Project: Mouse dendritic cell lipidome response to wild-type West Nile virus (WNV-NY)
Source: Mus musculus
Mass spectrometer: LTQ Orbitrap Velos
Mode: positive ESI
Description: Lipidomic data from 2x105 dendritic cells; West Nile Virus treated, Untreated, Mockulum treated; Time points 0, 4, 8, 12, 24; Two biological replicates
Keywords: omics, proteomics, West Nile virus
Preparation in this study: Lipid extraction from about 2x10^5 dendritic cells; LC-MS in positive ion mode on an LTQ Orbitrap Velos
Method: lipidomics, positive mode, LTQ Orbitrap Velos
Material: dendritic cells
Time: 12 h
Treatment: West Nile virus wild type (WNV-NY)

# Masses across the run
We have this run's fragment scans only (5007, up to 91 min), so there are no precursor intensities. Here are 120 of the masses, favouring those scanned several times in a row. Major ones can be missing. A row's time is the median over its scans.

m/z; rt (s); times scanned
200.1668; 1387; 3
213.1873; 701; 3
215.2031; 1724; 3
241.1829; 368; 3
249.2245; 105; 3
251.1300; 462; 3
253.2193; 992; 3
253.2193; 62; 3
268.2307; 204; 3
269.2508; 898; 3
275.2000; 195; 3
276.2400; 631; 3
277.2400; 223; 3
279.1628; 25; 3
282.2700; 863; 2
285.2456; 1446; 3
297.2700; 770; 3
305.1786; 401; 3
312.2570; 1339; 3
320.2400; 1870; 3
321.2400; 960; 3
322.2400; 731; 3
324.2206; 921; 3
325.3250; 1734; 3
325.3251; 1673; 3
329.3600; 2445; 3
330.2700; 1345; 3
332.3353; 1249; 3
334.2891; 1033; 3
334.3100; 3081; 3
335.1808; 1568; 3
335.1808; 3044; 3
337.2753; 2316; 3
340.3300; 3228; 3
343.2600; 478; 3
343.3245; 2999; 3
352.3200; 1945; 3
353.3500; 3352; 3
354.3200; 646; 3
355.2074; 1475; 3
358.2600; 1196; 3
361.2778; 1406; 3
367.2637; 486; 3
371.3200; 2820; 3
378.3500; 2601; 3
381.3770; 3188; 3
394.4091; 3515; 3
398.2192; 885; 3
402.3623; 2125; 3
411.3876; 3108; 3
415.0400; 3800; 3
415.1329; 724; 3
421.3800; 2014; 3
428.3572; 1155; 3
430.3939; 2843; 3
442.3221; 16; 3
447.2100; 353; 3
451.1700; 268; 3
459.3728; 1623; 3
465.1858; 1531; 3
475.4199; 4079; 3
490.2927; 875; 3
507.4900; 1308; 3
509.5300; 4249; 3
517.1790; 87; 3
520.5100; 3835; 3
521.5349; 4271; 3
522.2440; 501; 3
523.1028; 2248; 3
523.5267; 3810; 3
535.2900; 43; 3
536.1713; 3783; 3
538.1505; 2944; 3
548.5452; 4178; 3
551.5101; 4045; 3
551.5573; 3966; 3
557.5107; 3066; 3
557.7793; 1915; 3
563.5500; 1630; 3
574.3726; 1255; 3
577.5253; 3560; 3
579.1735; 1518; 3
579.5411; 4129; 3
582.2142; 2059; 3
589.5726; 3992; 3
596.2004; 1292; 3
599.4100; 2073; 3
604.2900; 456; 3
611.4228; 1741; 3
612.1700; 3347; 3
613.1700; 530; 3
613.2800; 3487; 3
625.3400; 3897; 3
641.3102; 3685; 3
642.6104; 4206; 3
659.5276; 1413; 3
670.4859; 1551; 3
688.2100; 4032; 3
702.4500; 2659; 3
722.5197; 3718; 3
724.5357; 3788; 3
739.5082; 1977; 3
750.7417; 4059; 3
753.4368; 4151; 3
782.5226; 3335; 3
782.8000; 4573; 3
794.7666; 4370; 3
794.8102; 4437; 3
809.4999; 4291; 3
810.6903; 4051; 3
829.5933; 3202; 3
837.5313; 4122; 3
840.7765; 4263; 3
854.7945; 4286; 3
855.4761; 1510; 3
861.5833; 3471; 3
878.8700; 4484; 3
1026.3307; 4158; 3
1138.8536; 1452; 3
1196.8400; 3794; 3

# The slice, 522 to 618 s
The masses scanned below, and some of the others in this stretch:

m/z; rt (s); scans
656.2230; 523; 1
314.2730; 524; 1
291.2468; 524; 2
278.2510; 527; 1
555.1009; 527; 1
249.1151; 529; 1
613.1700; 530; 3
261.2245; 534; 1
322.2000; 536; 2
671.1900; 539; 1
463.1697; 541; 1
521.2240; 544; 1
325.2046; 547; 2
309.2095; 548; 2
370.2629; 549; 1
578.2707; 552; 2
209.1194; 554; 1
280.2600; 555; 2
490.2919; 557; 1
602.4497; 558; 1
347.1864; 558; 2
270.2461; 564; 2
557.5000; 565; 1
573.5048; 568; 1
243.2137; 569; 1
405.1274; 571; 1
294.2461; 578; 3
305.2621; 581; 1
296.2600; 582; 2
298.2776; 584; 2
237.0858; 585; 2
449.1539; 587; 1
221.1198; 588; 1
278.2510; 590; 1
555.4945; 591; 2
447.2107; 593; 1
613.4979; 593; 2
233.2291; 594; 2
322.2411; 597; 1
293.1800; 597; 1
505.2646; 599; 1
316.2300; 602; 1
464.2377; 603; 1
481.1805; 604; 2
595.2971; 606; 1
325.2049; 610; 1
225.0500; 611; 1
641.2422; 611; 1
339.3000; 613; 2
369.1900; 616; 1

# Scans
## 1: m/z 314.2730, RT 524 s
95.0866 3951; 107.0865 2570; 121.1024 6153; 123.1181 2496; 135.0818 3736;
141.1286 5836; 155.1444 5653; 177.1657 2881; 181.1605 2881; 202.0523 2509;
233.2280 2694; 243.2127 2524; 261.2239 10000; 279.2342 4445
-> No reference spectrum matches. Tentative formulas, best first: C18H36NO3+, score 0.35. Losses from the precursor: H2O + NH3 to 279.2342.

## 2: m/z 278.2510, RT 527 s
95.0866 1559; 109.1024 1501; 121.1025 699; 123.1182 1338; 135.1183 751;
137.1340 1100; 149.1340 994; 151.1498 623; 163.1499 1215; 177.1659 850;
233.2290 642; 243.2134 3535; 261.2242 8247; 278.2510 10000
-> Composition C18H32NO+; not identified further. Confidence 0.99.
Assigned peaks: m/z 278.2510 C18H32NO+ precursor | m/z 261.2242 C18H29O+ | m/z 243.2134 C18H27+ | m/z 233.2290 C17H29+ | m/z 177.1659 C13H21+ | m/z 163.1499 C12H19+ | m/z 151.1498 C11H19+ | m/z 149.1340 C11H17+ | m/z 137.1340 C10H17+ | m/z 135.1183 C10H15+ | m/z 123.1182 C9H15+ | m/z 121.1025 C9H13+ | m/z 109.1024 C8H13+ | m/z 95.0866 C7H11+

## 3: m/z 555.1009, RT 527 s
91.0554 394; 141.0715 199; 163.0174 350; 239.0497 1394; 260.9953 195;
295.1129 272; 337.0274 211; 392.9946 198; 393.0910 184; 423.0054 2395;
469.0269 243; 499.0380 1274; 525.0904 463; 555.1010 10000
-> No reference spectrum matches. Tentative formulas, best first: C16H28O19P+, score 0.09. Losses from the precursor: CH2O to 525.0904, C4H8 to 499.0380.

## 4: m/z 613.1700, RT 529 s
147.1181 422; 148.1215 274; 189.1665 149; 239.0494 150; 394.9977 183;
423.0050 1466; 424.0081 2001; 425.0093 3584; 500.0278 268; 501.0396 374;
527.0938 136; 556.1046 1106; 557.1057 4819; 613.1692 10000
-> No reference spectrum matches. Tentative formulas, best first: C27H30N2NaO13+, score 0.14. Losses from the precursor: C4H8 to 557.1057.

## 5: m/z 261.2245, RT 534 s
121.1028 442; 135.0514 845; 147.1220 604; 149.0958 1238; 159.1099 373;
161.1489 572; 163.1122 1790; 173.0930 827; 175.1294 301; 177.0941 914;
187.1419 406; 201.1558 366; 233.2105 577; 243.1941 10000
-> Best ion formula, uncertain: C18H29O+. A better scan would help confirm this. Much of the strong signal is not assigned to this ion.

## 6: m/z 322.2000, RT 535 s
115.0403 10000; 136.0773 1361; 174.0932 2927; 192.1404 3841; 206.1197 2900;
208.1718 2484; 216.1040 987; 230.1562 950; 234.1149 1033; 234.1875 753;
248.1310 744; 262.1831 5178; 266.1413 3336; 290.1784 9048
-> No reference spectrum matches. Tentative formulas, best first: C18H28NO4+, score 0.48; C16H29NNaO4+, score 0.09.

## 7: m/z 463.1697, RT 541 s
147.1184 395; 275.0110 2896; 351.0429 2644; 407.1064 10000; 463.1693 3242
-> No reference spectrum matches. Tentative formulas, best first: C17H27N4O11+, score 0.14. Losses from the precursor: C4H8 to 407.1064.

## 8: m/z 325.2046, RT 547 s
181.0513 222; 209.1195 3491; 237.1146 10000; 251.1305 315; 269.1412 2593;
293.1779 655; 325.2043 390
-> C18H29O5+; most likely C18H28O5 as [M+H]+. No structure assigned. Confidence 0.82.
Assigned peaks: m/z 325.2043 C18H29O5+ precursor | m/z 293.1779 C17H25O4+ | m/z 269.1412 C14H21O5+ | m/z 237.1146 C13H17O4+ | m/z 209.1195 C12H17O3+

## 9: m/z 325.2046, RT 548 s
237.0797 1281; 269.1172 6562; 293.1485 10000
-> Best ion formula, uncertain: C18H29O5+. A better scan would help confirm this. Much of the strong signal is not assigned to this ion.

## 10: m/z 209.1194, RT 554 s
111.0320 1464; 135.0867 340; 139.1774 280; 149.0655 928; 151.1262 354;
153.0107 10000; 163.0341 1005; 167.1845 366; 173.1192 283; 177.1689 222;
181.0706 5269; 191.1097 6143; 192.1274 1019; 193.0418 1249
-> Best ion formula, uncertain: C12H17O3+. May be an in-source fragment. Much of the strong signal is not assigned to this ion.

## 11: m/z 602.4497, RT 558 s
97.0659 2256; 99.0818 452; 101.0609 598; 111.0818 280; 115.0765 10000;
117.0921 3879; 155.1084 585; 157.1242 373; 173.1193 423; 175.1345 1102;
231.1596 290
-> C29H64NO11+; most likely C29H60O11 as [M+NH4]+. No structure assigned. Confidence 0.71.
Chance of each structure for C29H60O11 [M+NH4]+: 6% CC(O)COC(C)COC(C)COC(C)COC(C)COC(C)COC(C)COC(C)COC(C)COCCO (in silico) | 5% CC(CO)OCC(C)OCC(C)OCC(C)OCC(C)OCC(C)OCC(C)OCC(C)OCC(C)OCCO (in silico) | 4% CCOCC(O)COC(C)COC(C)COC(C)COC(C)COC(C)COC(C)COC(C)COC(C)CO | 3% CC(O)COC(C)COC(C)COC(C)COC(C)COC(C)COC(C)COC(C)COC(C)COC(C)O (in silico) | 82% other
Assigned peaks: m/z 175.1345 C9H19O3+ | m/z 173.1193 C9H17O3+ | m/z 155.1084 C9H15O2+ | m/z 117.0921 C6H13O2+ | m/z 115.0765 C6H11O2+ | m/z 101.0609 C5H9O2+ | m/z 99.0818 C6H11O+ | m/z 97.0659 C6H9O+

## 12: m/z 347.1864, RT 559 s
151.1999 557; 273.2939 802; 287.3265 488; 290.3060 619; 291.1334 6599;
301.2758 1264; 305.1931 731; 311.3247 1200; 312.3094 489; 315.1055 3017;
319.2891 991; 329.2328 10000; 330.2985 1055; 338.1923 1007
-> Best ion formula, uncertain: C18H28NaO5+. Another ion of the same compound would help confirm this.

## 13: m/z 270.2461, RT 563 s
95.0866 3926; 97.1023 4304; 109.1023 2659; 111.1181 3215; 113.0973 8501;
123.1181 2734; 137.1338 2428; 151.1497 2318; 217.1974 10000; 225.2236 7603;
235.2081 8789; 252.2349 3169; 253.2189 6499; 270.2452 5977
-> Composition C16H32NO2+; not identified further. Confidence 0.99.
Assigned peaks: m/z 270.2452 C16H32NO2+ precursor | m/z 253.2189 C16H29O2+ | m/z 252.2349 C16H30NO+ | m/z 235.2081 C16H27O+ | m/z 225.2236 C15H29O+ | m/z 217.1974 C16H25+ | m/z 151.1497 C11H19+ | m/z 137.1338 C10H17+ | m/z 123.1181 C9H15+ | m/z 113.0973 C7H13O+ | m/z 111.1181 C8H15+ | m/z 109.1023 C8H13+ | m/z 97.1023 C7H13+ | m/z 95.0866 C7H11+

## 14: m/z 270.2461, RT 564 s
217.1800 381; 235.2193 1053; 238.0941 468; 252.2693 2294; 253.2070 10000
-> Composition C16H32NO2+; not identified further. A better scan would help confirm this. Much of the strong signal is not assigned to this ion.

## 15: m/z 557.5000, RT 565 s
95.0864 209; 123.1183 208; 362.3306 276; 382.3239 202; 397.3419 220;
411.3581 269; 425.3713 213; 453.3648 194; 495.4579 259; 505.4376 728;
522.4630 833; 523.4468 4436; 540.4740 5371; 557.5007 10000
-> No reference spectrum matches. Formula: undetermined. Losses from the precursor: NH3 to 540.4740, H2O + NH3 to 522.4630.

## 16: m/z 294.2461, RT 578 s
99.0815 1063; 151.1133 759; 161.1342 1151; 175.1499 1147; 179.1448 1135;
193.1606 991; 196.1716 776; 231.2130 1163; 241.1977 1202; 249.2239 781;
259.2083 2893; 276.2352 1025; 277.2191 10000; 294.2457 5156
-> Composition C18H32NO2+; not identified further. Confidence 1.00.
Assigned peaks: m/z 294.2457 C18H32NO2+ precursor | m/z 277.2191 C18H29O2+ | m/z 276.2352 C18H30NO+ | m/z 259.2083 C18H27O+ | m/z 249.2239 C17H29O+ | m/z 241.1977 C18H25+ | m/z 231.2130 C17H27+ | m/z 196.1716 C12H22NO+ | m/z 193.1606 C13H21O+ | m/z 179.1448 C12H19O+ | m/z 175.1499 C13H19+ | m/z 161.1342 C12H17+ | m/z 151.1133 C10H15O+ | m/z 99.0815 C6H11O+

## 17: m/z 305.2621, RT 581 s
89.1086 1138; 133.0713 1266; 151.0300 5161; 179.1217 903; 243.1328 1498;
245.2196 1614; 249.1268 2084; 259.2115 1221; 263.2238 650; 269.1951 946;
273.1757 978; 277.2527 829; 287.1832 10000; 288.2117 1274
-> Best ion formula, uncertain: C19H33N2O+. A better scan would help confirm this. Much of the strong signal is not assigned to this ion.

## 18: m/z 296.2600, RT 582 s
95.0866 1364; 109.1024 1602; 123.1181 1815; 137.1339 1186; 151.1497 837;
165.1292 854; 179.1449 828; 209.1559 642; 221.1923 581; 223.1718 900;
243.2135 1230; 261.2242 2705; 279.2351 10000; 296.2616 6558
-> Composition C18H34NO2+; not identified further. Confidence 1.00.
Assigned peaks: m/z 296.2616 C18H34NO2+ precursor | m/z 279.2351 C18H31O2+ | m/z 261.2242 C18H29O+ | m/z 243.2135 C18H27+ | m/z 223.1718 C14H23O2+ | m/z 221.1923 C15H25O+ | m/z 209.1559 C13H21O2+ | m/z 179.1449 C12H19O+ | m/z 165.1292 C11H17O+ | m/z 151.1497 C11H19+ | m/z 137.1339 C10H17+ | m/z 123.1181 C9H15+ | m/z 109.1024 C8H13+ | m/z 95.0866 C7H11+

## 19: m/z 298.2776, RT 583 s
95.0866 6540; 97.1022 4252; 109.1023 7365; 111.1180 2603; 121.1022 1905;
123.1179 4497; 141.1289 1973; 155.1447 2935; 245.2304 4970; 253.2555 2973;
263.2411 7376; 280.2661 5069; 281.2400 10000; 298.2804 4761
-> Best ion formula, uncertain: C18H36NO2+. Confidence 0.76.
Assigned peaks: m/z 298.2804 C18H36NO2+ precursor | m/z 280.2661 C18H34NO+ | m/z 263.2411 C18H31O+ | m/z 253.2555 C17H33O+ | m/z 245.2304 C18H29+ | m/z 155.1447 C10H19O+ | m/z 141.1289 C9H17O+ | m/z 123.1179 C9H15+ | m/z 121.1022 C9H13+ | m/z 111.1180 C8H15+ | m/z 109.1023 C8H13+ | m/z 97.1022 C7H13+ | m/z 95.0866 C7H11+

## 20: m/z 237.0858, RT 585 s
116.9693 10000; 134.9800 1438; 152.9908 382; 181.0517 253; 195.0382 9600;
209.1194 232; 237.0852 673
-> Probably not a sample metabolite as such: calcium adduct ion, CaC8H21O3S+. Confidence 0.93.

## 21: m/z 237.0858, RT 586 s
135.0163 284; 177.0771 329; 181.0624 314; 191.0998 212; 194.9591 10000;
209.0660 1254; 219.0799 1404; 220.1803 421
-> Probably not a sample metabolite as such: calcium adduct ion, CaC8H21O3S+. A better scan would help confirm this. Confidence 0.91.

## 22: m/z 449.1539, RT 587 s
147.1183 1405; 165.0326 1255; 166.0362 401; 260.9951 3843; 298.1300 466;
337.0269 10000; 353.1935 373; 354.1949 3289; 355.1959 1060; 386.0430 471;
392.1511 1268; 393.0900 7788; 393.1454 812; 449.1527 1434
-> Best ion formula, uncertain: C19H31O8P2+. A better scan would help confirm this. Confidence 0.69.
Chance of each structure for C19H30O8P2 [M+H]+: 32% CC(C)(C)c1ccc(OP2(=O)OCC3(COP(=O)(O)OC3)CO2)c(C(C)(C)C)c1 | 68% other
Assigned peaks: m/z 449.1527 C19H31O8P2+ precursor | m/z 393.0900 C15H23O8P2+ | m/z 337.0269 C11H15O8P2+ | m/z 260.9951 C5H11O8P2+ | m/z 165.0326 C5H10O4P+ | m/z 147.1183 C11H15+

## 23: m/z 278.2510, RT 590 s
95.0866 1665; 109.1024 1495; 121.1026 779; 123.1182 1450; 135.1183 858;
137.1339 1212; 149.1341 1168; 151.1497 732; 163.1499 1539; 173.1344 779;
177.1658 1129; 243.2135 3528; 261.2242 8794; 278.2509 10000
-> Composition C18H32NO+; not identified further. Confidence 0.98.
Assigned peaks: m/z 278.2509 C18H32NO+ precursor | m/z 261.2242 C18H29O+ | m/z 243.2135 C18H27+ | m/z 177.1658 C13H21+ | m/z 163.1499 C12H19+ | m/z 151.1497 C11H19+ | m/z 149.1341 C11H17+ | m/z 137.1339 C10H17+ | m/z 135.1183 C10H15+ | m/z 123.1182 C9H15+ | m/z 121.1026 C9H13+ | m/z 109.1024 C8H13+ | m/z 95.0866 C7H11+

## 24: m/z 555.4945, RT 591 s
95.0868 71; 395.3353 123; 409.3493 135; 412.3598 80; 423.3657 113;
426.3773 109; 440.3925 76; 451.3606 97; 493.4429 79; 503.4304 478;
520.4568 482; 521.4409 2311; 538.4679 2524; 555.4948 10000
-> A weak lead: FA 18:3 amide, C18H31NO, [2M+H]+. Another ion of the same compound would help confirm this. Confidence 0.56.
Assigned peaks: m/z 555.4948 C36H63N2O2+ precursor | m/z 538.4679 C36H60NO2+ | m/z 520.4568 C36H58NO+ | m/z 426.3773 C29H48NO+ | m/z 423.3657 C30H47O+ | m/z 409.3493 C29H45O+ | m/z 395.3353 C28H43O+

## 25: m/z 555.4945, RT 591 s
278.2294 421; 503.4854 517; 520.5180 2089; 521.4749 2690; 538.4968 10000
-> A weak lead: FA 18:3 amide, C18H31NO, [2M+H]+. Another ion of the same compound would help confirm this. Confidence 0.59.

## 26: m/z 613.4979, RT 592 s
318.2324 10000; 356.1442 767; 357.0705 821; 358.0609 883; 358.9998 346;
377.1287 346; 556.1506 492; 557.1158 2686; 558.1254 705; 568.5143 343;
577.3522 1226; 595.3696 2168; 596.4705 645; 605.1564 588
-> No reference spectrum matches. Tentative formulas, best first: C38H65N2O4+, score 0.12.

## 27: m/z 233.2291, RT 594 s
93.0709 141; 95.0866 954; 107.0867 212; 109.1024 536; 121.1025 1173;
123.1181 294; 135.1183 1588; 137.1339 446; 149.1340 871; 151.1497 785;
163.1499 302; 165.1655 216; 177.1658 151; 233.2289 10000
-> Composition C17H29+; not identified further. Confidence 1.00.
Chance of each structure for C17H30O [M+H-H2O]+: 13% heptadeca-7,9,12-trien-6-ol, CCCCC=CCC=CC=CC(O)CCCCC | 4% C=CCCCCCC(O)C=CC=CCCCCC (in silico) | 83% other
Assigned peaks: m/z 233.2289 C17H29+ precursor | m/z 177.1658 C13H21+ | m/z 165.1655 C12H21+ | m/z 163.1499 C12H19+ | m/z 151.1497 C11H19+ | m/z 149.1340 C11H17+ | m/z 137.1339 C10H17+ | m/z 135.1183 C10H15+ | m/z 123.1181 C9H15+ | m/z 121.1025 C9H13+ | m/z 109.1024 C8H13+ | m/z 107.0867 C8H11+ | m/z 95.0866 C7H11+ | m/z 93.0709 C7H9+

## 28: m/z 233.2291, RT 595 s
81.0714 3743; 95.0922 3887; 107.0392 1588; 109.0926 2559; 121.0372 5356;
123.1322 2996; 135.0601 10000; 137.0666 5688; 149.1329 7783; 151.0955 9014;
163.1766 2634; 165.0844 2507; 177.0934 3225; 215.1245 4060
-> Composition C17H29+; not identified further. A better scan would help confirm this. Much of the strong signal is not assigned to this ion.

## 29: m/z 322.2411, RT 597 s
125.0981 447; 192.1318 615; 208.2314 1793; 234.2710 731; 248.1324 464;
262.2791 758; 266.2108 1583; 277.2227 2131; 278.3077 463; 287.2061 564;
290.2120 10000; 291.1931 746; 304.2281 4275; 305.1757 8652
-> Best ion formula, uncertain: C19H32NO3+. A better scan would help confirm this. Confidence 0.82.
Assigned peaks: m/z 304.2281 C19H30NO2+ | m/z 290.2120 C18H28NO2+ | m/z 287.2061 C19H27O2+ | m/z 125.0981 C8H13O+

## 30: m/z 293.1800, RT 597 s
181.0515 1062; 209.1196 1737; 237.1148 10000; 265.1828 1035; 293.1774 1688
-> Best ion formula, uncertain: C17H25O4+. Confidence 0.77.
Assigned peaks: m/z 293.1774 C17H25O4+ precursor | m/z 265.1828 C16H25O3+ | m/z 237.1148 C13H17O4+ | m/z 209.1196 C12H17O3+ | m/z 181.0515 C9H9O4+

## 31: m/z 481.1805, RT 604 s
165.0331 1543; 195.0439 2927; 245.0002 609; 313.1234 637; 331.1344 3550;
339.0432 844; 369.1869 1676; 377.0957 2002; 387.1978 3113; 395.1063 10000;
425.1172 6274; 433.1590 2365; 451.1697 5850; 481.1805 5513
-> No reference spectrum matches. Formula: undetermined. Losses from the precursor: CH2O to 451.1697, C4H8 to 425.1172.

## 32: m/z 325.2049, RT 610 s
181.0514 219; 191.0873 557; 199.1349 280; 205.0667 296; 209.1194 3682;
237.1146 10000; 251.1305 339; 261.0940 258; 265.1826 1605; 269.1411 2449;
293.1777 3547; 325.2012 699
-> C18H29O5+; most likely C18H28O5 as [M+H]+. No structure assigned. Confidence 0.80.
Assigned peaks: m/z 325.2012 C18H29O5+ precursor | m/z 293.1777 C17H25O4+ | m/z 269.1411 C14H21O5+ | m/z 265.1826 C16H25O3+ | m/z 237.1146 C13H17O4+ | m/z 209.1194 C12H17O3+

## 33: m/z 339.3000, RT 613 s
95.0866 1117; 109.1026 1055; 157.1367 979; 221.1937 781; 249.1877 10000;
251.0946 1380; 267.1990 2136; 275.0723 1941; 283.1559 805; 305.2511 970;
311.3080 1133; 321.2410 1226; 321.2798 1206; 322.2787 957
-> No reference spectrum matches. Formula: undetermined. Losses from the precursor: CO to 311.3080.

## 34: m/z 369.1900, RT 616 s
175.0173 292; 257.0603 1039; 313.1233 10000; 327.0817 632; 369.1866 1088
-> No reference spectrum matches. Tentative formulas, best first: C26H25O2+, score 0.09.

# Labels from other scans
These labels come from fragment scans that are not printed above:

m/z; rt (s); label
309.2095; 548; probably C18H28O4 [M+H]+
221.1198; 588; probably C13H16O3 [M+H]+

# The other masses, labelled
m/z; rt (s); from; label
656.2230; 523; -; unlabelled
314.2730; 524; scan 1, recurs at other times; unlabelled (perhaps background, or a peak's tail)
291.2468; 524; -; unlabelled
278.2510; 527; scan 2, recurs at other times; C18H32NO+ (perhaps background, or a peak's tail)
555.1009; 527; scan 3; unlabelled
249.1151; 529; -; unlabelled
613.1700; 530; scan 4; unlabelled
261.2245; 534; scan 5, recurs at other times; tentatively C18H29O+ (the spectrum may be mixed) (perhaps background, or a peak's tail)
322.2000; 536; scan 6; unlabelled
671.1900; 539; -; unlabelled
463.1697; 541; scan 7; unlabelled
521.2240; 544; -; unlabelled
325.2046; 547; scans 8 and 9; probably C18H28O5 [M+H]+
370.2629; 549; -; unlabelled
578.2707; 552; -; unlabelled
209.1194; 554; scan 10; tentatively C12H17O3+ (the spectrum may be mixed)
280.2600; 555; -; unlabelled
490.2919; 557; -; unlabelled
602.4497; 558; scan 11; probably C29H60O11 [M+NH4]+
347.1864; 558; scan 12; tentatively C18H28NaO5+
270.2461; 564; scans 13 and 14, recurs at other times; C16H32NO2+ (perhaps background, or a peak's tail)
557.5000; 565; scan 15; unlabelled
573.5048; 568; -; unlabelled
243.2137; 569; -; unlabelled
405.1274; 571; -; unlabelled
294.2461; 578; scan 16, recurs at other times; C18H32NO2+ (perhaps background, or a peak's tail)
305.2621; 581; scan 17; tentatively C19H33N2O+ (the spectrum may be mixed)
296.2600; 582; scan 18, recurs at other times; C18H34NO2+ (perhaps background, or a peak's tail)
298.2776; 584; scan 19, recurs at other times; tentatively C18H36NO2+ (perhaps background, or a peak's tail)
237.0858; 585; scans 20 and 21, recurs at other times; probably a calcium adduct ion (perhaps background, or a peak's tail)
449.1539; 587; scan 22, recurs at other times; tentatively C19H31O8P2+ (perhaps background, or a peak's tail)
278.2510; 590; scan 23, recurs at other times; C18H32NO+ (perhaps background, or a peak's tail)
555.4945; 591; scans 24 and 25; tentatively FA 18:3 amide, C18H31NO [2M+H]+
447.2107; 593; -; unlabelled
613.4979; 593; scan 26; unlabelled
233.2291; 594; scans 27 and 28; C17H29+
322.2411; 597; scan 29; tentatively C19H32NO3+
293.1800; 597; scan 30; tentatively C17H25O4+
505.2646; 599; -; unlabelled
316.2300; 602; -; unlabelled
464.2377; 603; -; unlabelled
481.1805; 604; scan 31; unlabelled
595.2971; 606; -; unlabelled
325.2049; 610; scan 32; probably C18H28O5 [M+H]+
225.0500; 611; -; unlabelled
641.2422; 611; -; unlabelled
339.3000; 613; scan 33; unlabelled
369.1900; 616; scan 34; unlabelled